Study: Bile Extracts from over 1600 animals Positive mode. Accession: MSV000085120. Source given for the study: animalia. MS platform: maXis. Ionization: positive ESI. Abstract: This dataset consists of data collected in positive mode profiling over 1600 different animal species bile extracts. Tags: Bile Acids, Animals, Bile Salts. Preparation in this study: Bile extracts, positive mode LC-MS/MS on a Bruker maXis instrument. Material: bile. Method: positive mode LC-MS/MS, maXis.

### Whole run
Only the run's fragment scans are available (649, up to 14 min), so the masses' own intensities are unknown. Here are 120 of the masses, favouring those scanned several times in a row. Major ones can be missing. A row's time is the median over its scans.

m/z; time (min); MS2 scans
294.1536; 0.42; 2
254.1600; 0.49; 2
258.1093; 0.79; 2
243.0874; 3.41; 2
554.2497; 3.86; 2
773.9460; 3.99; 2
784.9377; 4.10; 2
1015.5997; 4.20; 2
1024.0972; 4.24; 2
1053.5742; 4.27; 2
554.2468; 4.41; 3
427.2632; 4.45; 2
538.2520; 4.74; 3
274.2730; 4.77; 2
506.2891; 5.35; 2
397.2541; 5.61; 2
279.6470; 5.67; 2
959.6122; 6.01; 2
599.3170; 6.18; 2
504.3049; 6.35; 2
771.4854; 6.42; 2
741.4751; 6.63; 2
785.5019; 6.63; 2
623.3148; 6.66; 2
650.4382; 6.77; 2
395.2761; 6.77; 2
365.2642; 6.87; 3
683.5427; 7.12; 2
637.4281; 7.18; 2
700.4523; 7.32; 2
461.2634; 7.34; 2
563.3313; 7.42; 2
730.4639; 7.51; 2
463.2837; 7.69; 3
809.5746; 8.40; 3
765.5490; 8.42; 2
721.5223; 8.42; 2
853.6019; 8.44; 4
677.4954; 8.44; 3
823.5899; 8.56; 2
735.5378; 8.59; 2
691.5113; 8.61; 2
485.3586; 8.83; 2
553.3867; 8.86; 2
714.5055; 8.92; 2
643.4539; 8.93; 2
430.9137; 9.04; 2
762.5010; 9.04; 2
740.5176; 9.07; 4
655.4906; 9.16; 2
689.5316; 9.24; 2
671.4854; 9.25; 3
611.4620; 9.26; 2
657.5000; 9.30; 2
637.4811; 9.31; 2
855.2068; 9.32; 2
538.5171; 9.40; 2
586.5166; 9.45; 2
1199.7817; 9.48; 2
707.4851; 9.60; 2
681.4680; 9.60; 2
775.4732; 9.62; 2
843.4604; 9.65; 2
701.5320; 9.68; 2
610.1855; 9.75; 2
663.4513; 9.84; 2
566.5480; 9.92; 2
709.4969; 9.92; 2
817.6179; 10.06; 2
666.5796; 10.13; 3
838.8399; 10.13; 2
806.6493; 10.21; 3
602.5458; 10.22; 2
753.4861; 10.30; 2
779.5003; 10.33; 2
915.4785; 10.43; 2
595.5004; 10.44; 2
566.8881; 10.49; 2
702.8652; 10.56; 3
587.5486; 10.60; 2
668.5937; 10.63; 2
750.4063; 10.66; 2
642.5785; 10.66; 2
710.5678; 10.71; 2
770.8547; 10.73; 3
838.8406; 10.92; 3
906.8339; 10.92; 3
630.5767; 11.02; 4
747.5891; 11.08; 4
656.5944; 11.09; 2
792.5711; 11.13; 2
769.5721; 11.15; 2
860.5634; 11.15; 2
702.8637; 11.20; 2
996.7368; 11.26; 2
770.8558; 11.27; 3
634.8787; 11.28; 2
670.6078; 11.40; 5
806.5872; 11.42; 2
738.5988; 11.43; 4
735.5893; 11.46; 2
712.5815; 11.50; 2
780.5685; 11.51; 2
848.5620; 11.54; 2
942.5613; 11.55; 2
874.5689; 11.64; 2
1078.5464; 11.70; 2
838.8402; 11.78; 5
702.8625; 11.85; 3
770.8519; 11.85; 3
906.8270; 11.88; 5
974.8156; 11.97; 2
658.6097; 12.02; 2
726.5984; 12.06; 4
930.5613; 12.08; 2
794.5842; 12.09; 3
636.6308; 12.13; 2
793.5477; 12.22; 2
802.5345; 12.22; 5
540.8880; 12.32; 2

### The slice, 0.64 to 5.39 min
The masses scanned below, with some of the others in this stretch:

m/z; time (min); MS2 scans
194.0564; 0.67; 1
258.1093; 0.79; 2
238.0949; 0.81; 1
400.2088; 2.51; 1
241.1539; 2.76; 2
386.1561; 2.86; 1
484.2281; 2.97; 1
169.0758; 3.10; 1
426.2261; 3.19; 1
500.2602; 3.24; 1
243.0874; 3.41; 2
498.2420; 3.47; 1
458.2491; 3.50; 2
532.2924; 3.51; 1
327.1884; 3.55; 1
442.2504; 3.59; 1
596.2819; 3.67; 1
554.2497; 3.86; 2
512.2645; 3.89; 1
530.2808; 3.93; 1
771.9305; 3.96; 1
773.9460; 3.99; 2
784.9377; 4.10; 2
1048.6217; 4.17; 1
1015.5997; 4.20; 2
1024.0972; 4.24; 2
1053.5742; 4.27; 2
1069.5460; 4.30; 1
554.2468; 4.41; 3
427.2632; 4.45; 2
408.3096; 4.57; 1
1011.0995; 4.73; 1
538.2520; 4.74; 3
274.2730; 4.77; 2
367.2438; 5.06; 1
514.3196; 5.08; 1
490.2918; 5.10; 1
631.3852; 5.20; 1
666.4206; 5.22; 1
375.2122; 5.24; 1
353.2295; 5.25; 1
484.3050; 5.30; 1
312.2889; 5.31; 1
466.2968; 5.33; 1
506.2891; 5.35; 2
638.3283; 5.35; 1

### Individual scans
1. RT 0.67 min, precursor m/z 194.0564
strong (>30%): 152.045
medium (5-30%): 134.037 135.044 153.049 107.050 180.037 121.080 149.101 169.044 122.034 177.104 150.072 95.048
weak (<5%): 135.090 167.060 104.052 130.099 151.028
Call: Formula candidates: C8H8N3O3+ 0.29. Neutral losses: C2H2O to 152.045, C2H4O2 to 134.037.

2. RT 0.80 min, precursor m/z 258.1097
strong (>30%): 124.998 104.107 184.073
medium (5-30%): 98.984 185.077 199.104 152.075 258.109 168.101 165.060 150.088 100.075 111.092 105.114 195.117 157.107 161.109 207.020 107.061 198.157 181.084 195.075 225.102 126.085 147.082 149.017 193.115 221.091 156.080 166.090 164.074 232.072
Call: The ion is C8H21NO6P+. Estimated probability 1.00. Likely class: Glycerophospholipids.
Peak formulas, by exact mass: 98.984 = H4O4P+; 100.075 = C5H10NO+; 104.107 = C5H14NO+; 124.998 = C2H6O4P+; 184.073 = C5H15NO4P+; 258.109 = precursor

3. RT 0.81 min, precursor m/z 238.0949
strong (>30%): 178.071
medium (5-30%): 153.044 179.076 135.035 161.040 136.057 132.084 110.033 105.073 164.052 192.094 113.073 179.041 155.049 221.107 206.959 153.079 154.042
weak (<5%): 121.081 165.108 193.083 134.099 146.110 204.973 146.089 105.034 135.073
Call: Ion C9H12N5O3+, likely [M+H]+ of C9H11N5O3; structure open. This scan alone may not settle the call. Estimated probability 0.81.
Peak formulas, by exact mass: 110.033 = C4H4N3O+; 178.071 = C7H8N5O+

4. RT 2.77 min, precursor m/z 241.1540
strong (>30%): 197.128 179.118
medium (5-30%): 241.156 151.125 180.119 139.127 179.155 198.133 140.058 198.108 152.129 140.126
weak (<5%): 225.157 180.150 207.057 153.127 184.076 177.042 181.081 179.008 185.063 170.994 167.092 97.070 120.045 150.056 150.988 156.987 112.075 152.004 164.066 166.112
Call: Ion C12H21N2O3+, likely [M+H]+ of C12H20N2O3; structure open. Estimated probability 0.77.
Peak formulas, by exact mass: 179.118 = C10H15N2O+; 179.155 = C11H19N2+; 197.128 = C10H17N2O2+; 241.156 = precursor

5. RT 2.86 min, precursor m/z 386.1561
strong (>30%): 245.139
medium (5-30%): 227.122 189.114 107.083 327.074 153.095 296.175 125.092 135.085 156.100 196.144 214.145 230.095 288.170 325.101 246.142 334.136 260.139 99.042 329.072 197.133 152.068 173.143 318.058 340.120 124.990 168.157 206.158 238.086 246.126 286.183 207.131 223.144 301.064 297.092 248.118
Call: Tentatively the lipid LPE 9:1;O2 (C14H28NO9P, [M+H]+). This scan alone may not settle the call. Estimated probability 0.74.
Peak formulas, by exact mass: 156.100 = C8H14NO2+; 214.145 = C11H20NO3+; 223.144 = C10H24O3P+; 245.139 = C12H21O5+; 246.126 = C11H21NO3P+; 260.139 = C12H23NO3P+

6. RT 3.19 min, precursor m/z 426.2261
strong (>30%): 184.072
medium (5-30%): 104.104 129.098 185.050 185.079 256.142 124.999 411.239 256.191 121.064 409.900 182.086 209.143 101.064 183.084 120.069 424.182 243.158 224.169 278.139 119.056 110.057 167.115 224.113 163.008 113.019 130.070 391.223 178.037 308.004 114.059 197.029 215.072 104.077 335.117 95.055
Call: Ion C18H37NO8P+, likely [M+H]+ of C18H36NO8P; structure open. Estimated probability 0.76. Likely class: Glycerophospholipids. This scan alone may not settle the call.
Peak formulas, by exact mass: 121.064 = C8H9O+; 124.999 = C2H6O4P+; 184.072 = C5H15NO4P+; 185.079 = C9H13O4+; 243.158 = C13H23O4+; 256.191 = C14H26NO3+; 278.139 = C15H20NO4+
Chance of each structure for C18H36NO8P [M+H]+: 7% PC(5:0/5:0), CCCCC(=O)OCC(COP(=O)([O-])OCC[N+](C)(C)C)OC(=O)CCCC; 93% something else

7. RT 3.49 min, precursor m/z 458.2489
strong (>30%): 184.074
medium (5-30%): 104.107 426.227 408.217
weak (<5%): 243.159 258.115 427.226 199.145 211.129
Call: Best ion formula, uncertain: C19H41NO9P+. Estimated probability 0.51.
Peak formulas, by exact mass: 104.107 = C5H14NO+; 243.159 = C13H23O4+; 408.217 = C18H35NO7P+; 426.227 = C18H37NO8P+

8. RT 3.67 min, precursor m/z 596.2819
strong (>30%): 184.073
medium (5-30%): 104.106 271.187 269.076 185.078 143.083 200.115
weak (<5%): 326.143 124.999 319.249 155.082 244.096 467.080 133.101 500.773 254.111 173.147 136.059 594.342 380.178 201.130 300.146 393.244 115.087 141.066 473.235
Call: Formula candidates: C31H43NNaO9+ 0.09. By mass alone: 104.106 C5H14NO+.

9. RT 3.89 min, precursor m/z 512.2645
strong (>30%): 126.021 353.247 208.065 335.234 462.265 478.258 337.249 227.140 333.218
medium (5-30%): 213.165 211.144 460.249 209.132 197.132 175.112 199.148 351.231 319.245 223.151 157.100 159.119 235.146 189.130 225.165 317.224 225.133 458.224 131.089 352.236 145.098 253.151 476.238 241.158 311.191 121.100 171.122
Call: The ion is C26H42NO7S+. Estimated probability 0.92. Likely class: Steroids and steroid derivatives.
Peak formulas, by exact mass: 121.100 = C9H13+; 126.021 = C2H8NO3S+; 131.089 = C7H15S+; 157.100 = C12H13+; 159.119 = C9H19S+; 175.112 = C12H15O+; 189.130 = C10H21OS+; 197.132 = C15H17+; 199.148 = C15H19+; 208.065 = C7H14NO4S+; 209.132 = C16H17+; 213.165 = C13H25S+; 225.133 = C9H21O6+; 235.146 = C18H19+; 241.158 = C17H21O+; 317.224 = C24H29+; 333.218 = C24H29O+; 335.234 = C24H31O+; 337.249 = C24H33O+

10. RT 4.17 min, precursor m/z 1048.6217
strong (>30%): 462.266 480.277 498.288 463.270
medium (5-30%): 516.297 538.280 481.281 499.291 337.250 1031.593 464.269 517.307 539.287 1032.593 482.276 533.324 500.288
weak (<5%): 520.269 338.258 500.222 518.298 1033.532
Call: The ion is C52H94N3O14S2+. This ion alone may not settle the call. Estimated probability 0.97.
Peak formulas, by exact mass: 1031.593 = C52H91N2O14S2+

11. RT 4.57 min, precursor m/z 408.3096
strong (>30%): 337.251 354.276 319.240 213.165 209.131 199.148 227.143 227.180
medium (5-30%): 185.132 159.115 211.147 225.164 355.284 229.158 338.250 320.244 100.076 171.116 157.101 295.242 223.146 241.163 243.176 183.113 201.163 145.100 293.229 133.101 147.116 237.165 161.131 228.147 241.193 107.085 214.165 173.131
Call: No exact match. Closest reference: glycocholic acid, CC(CCC(=O)NCC(=O)O)C1CCC2C3C(O)CC4CC(O)CCC4(C)C3CC(O)C12C ([M+H]+ 466.3163), shifted by -58.0055 (-C2H2O2). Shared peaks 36, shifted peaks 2. Formula C24H41NO4, [M+H]+. Treat the relationship as a lead only.
Peak formulas, by exact mass: 100.076 = C5H10NO+; 107.085 = C8H11+; 133.101 = C10H13+; 145.100 = C11H13+; 147.116 = C11H15+; 157.101 = C12H13+; 159.115 = C12H15+; 161.131 = C12H17+; 171.116 = C13H15+; 173.131 = C13H17+; 185.132 = C14H17+; 199.148 = C15H19+; 201.163 = C15H21+; 209.131 = C16H17+; 211.147 = C16H19+; 213.165 = C16H21+; 223.146 = C17H19+; 295.242 = C22H31+; 319.240 = C24H31+; 337.251 = C24H33O+; 354.276 = C24H36NO+

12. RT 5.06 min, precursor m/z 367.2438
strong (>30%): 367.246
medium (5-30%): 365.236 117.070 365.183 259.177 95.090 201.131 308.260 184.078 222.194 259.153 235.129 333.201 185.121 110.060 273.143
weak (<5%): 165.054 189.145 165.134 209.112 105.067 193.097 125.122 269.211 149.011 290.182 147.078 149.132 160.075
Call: Best ion formula, uncertain: C19H36NaO5+. This ion alone may not settle the call.

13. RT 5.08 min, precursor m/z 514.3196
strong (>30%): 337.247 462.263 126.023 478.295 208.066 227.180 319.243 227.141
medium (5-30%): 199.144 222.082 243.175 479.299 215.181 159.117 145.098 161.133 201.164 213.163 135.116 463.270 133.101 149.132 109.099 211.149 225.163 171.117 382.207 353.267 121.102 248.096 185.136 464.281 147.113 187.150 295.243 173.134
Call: Ion C27H48NO6S+, likely [M+H]+ of C27H47NO6S; structure open. Estimated probability 0.89. Likely class: Steroids and steroid derivatives.
Peak formulas, by exact mass: 109.099 = C8H13+; 121.102 = C9H13+; 126.023 = C2H8NO3S+; 133.101 = C10H13+; 135.116 = C10H15+; 149.132 = C11H17+; 159.117 = C12H15+; 161.133 = C12H17+; 171.117 = C13H15+; 173.134 = C10H21S+; 185.136 = C11H21S+; 187.150 = C11H23S+; 201.164 = C15H21+; 211.149 = C16H19+; 213.163 = C16H21+; 225.163 = C17H21+; 227.141 = C16H19O+; 248.096 = C10H18NO4S+; 295.243 = C19H35S+; 353.267 = C21H37O4+; 382.207 = C20H32NO4S+; 462.263 = C26H40NO4S+; 464.281 = C26H42NO4S+; 478.295 = C27H44NO4S+
Chance of each structure for C27H47NO6S [M+H]+: 8% CC1CC2CC(O)CCC2(C)C2CC(O)C3(C)C(C(C)CCC(=O)NCCS(=O)(=O)O)CCC3C12 (in silico); 6% CC(CCC(=O)NCCS(=O)(=O)O)C1CCC2C3CCC4CC(O)CC(C)C4(C)C3CC(O)C12C; 4% CC(CCC(=O)NCCS(=O)(=O)O)C1CCC2(C)C3C(O)CC4CC(O)CCC4(C)C3CCC12C; 82% something else

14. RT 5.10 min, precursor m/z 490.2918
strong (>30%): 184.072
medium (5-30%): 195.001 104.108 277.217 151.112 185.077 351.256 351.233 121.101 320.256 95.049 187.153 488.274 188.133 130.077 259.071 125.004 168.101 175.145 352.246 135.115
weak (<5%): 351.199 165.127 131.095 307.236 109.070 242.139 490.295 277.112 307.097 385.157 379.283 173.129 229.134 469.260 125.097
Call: Level 3: LPC 16:3 | C24H44NO7P | [M+H]+.
Peak formulas, by exact mass: 95.049 = C6H7O+; 104.108 = C5H14NO+; 121.101 = C9H13+; 135.115 = C10H15+; 151.112 = C10H15O+; 165.127 = C11H17O+; 168.101 = C9H14NO2+; 184.072 = C5H15NO4P+; 242.139 = C12H20NO4+; 259.071 = C11H16O5P+; 277.217 = C18H29O2+; 320.256 = C20H34NO2+; 352.246 = C20H34NO4+; 490.295 = precursor

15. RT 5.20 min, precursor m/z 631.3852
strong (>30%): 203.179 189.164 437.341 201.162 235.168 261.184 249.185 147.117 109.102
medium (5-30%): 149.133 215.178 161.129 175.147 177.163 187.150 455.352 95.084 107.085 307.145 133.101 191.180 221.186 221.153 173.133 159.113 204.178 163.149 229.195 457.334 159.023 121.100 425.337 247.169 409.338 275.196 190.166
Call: [M+H-H2O]+ of C36H56O10; a weak lead is CC1(C)CCC2(C(=O)O)CCC3(C)C(=CCC4C5(C)CCC(OC6OC(C(=O)O)C(O)C(O)C6O)C(C)(CO)C5CCC43C)C2C1 or something close to it. Estimated probability 0.56.
Peak formulas, by exact mass: 107.085 = C8H11+; 109.102 = C8H13+; 121.100 = C9H13+; 133.101 = C10H13+; 147.117 = C11H15+; 149.133 = C11H17+; 163.149 = C12H19+; 173.133 = C13H17+; 175.147 = C13H19+; 177.163 = C13H21+; 189.164 = C14H21+; 191.180 = C14H23+; 201.162 = C15H21+; 203.179 = C15H23+; 215.178 = C16H23+; 221.153 = C14H21O2+; 229.195 = C17H25+; 235.168 = C15H23O2+; 247.169 = C16H23O2+; 249.185 = C16H25O2+; 261.184 = C17H25O2+; 307.145 = C24H19+; 425.337 = C29H45O2+; 437.341 = C30H45O2+; 455.352 = C30H47O3+; 457.334 = C29H45O4+
Chance of each structure for C36H56O10 [M+H-H2O]+: 26% CC1(C)CCC2(C(=O)O)CCC3(C)C(=CCC4C5(C)CCC(OC6OC(C(=O)O)C(O)C(O)C6O)C(C)(CO)C5CCC43C)C2C1; 74% something else

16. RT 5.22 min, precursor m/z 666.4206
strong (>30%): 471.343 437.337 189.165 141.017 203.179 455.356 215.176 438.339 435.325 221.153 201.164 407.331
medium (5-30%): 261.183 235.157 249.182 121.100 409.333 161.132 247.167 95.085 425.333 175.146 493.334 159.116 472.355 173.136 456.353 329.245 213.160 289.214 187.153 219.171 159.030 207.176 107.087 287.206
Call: Best ion formula, uncertain: C36H60NO10+. Estimated probability 0.80.
Peak formulas, by exact mass: 95.085 = C7H11+; 107.087 = C8H11+; 121.100 = C9H13+; 141.017 = C6H5O4+; 159.116 = C12H15+; 161.132 = C12H17+; 175.146 = C13H19+; 189.165 = C14H21+; 201.164 = C15H21+; 203.179 = C15H23+; 207.176 = C14H23O+; 221.153 = C14H21O2+; 247.167 = C16H23O2+; 249.182 = C16H25O2+; 261.183 = C17H25O2+; 289.214 = C19H29O2+; 329.245 = C22H33O2+; 407.331 = C29H43O+; 437.337 = C30H45O2+; 471.343 = C30H47O4+; 472.355 = C33H46NO+; 493.334 = C25H49O9+

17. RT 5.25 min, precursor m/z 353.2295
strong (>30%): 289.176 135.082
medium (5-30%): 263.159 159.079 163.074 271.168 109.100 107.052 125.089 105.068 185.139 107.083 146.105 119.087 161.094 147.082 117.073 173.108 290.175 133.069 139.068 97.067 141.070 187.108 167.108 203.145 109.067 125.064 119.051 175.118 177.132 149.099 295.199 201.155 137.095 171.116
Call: Best ion formula, uncertain: C20H33O5+. Estimated probability 0.52.
Peak formulas, by exact mass: 105.068 = C8H9+; 109.100 = C8H13+; 137.095 = C9H13O+; 141.070 = C11H9+; 147.082 = C10H11O+; 159.079 = C11H11O+; 163.074 = C10H11O2+; 167.108 = C10H15O2+; 171.116 = C13H15+; 271.168 = C18H23O2+; 289.176 = C18H25O3+

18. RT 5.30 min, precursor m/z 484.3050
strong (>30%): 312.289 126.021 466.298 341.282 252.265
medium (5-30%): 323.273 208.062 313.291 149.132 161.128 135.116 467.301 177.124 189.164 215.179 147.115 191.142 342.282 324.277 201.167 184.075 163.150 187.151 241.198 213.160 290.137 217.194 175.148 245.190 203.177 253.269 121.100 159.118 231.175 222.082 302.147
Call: Tentatively Taurolithocholic acid, CC(CCC(=O)NCCS(=O)(=O)O)C1CCC2C3CCC4CC(O)CCC4(C)C3CCC12C (C26H45NO5S, [M+H]+). Estimated probability 0.56. Likely class: Steroids and steroid derivatives.
Peak formulas, by exact mass: 121.100 = C9H13+; 126.021 = C2H8NO3S+; 135.116 = C10H15+; 147.115 = C11H15+; 149.132 = C11H17+; 175.148 = C13H19+; 184.075 = C12H10NO+; 187.151 = C11H23S+; 189.164 = C14H21+; 191.142 = C13H19O+; 201.167 = C12H25S+; 203.177 = C15H23+; 215.179 = C16H23+; 217.194 = C16H25+; 241.198 = C15H29S+; 245.190 = C17H25O+; 312.289 = C19H38NO2+; 341.282 = C24H37O+; 466.298 = C26H44NO4S+
Chance of each structure for C26H45NO5S [M+H]+: 56% Taurolithocholic acid, CC(CCC(=O)NCCS(=O)(=O)O)C1CCC2C3CCC4CC(O)CCC4(C)C3CCC12C; 4% CC(CCC(=O)NCCS(=O)(=O)O)C1CCC2C3CCC4CC(O)CCC4(C)C3CC(C)C12; 40% something else

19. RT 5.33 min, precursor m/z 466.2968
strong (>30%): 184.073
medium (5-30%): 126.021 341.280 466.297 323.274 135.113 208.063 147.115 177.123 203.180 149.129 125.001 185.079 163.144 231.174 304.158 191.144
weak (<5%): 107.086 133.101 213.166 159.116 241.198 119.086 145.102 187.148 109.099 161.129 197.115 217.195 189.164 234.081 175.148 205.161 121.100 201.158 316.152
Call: Comes out with scan 18, and together they fit one molecule, C26H45NO5S, as [M+H]+ there and [M+H-H2O]+ here. That would make the ion C26H44NO4S+.
Peak formulas, by exact mass: 107.086 = C8H11+; 119.086 = C9H11+; 126.021 = C2H8NO3S+; 133.101 = C10H13+; 145.102 = C11H13+; 147.115 = C11H15+; 159.116 = C12H15+; 175.148 = C13H19+; 187.148 = C14H19+; 189.164 = C14H21+; 191.144 = C13H19O+; 205.161 = C11H25OS+; 208.063 = C7H14NO4S+; 213.166 = C13H25S+; 217.195 = C16H25+; 231.174 = C16H23O+; 241.198 = C15H29S+; 304.158 = C14H26NO4S+; 341.280 = C24H37O+; 466.297 = precursor

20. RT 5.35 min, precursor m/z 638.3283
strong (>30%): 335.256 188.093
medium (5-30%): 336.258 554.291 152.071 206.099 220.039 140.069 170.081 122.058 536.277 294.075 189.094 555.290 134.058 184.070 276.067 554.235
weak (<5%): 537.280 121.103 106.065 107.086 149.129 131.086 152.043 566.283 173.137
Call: [M+H]+ of C29H52NO12P; a weak lead is Hexosyl LPE 18:3, CCC=CCC=CCC=CCCCCCCCC(=O)OC(CO)COP(=O)(O)OCCNC1OC(CO)C(O)C(O)C1O or something close to it. Estimated probability 0.56. Likely class: Glycerophospholipids.
Peak formulas, by exact mass: 106.065 = C7H8N+; 107.086 = C8H11+; 152.071 = C8H10NO2+; 170.081 = C8H12NO3+; 188.093 = C8H14NO4+; 276.067 = C17H10NO3+; 335.256 = C21H35O3+; 537.280 = C25H46O10P+; 554.235 = C23H41NO12P+; 555.290 = C25H48O11P+
Chance of each structure for C29H52NO12P [M+H]+: 19% Hexosyl LPE 18:3, CCC=CCC=CCC=CCCCCCCCC(=O)OC(CO)COP(=O)(O)OCCNC1OC(CO)C(O)C(O)C1O; 7% CCC=CCC=CCC=CCCCCCCCC(=O)OCC(O)COP(=O)(O)OCCNCC1(O)OCC(O)C(O)C1O (in silico); 4% CCC=CCC=CCC=CCCCCCCCC(=O)OC(CO)COP(=O)(O)OCCNCC1(O)OCC(O)C(O)C1O (in silico); 70% something else

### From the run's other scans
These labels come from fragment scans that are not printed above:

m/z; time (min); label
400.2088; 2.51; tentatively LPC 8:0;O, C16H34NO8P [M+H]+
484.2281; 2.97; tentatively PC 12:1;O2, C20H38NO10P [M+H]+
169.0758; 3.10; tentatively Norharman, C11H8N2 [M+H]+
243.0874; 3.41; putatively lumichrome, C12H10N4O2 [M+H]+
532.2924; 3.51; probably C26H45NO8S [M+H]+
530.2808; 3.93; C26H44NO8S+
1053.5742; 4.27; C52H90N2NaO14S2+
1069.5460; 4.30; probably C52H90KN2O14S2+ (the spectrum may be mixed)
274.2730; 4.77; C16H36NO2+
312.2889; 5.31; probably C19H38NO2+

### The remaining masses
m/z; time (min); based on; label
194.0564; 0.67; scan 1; unassigned
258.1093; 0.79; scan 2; C8H21NO6P+
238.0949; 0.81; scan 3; probably C9H11N5O3 [M+H]+
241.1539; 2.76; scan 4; probably C12H20N2O3 [M+H]+
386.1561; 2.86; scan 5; tentatively LPE 9:1;O2, C14H28NO9P [M+H]+
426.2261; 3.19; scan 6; probably C18H36NO8P [M+H]+
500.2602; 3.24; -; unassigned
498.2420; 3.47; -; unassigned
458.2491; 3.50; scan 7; tentatively C19H41NO9P+
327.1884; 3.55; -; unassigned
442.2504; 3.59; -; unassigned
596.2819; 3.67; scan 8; unassigned
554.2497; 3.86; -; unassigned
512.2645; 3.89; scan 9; C26H42NO7S+
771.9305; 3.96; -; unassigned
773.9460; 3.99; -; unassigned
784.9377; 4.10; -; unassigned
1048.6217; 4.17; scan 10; probably C52H94N3O14S2+
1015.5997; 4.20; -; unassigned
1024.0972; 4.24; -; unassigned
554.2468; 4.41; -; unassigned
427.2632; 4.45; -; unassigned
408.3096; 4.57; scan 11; probably C24H41NO4 [M+H]+
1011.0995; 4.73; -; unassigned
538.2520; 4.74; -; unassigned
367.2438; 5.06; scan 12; tentatively C19H36NaO5+
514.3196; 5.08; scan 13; probably C27H47NO6S [M+H]+
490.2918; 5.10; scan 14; LPC 16:3, C24H44NO7P [M+H]+
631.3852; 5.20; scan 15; tentatively CC1(C)CCC2(C(=O)O)CCC3(C)C(=CCC4C5(C)CCC(OC6OC(C(=O)O)C(O)C(O)C6O)C(C)(CO)C5CCC43C)C2C1 or an isomer, C36H56O10 [M+H-H2O]+
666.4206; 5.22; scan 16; tentatively C36H60NO10+
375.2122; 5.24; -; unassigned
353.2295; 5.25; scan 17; tentatively C20H33O5+
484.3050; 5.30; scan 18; tentatively Taurolithocholic acid, C26H45NO5S [M+H]+
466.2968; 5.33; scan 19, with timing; probably [M+H-H2O]+ of the molecule that gives 484.3050 (tentatively Taurolithocholic acid)
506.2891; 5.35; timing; probably [M+Na]+ of the molecule that gives 484.3050 (tentatively Taurolithocholic acid)
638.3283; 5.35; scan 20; tentatively Hexosyl LPE 18:3 or an isomer, C29H52NO12P [M+H]+

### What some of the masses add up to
- At 5.30 min, 3 masses probably come from one molecule, tentatively Taurolithocholic acid (C26H45NO5S): 484.3050 [M+H]+, 506.2891 [M+Na]+ and 466.2968 [M+H-H2O]+.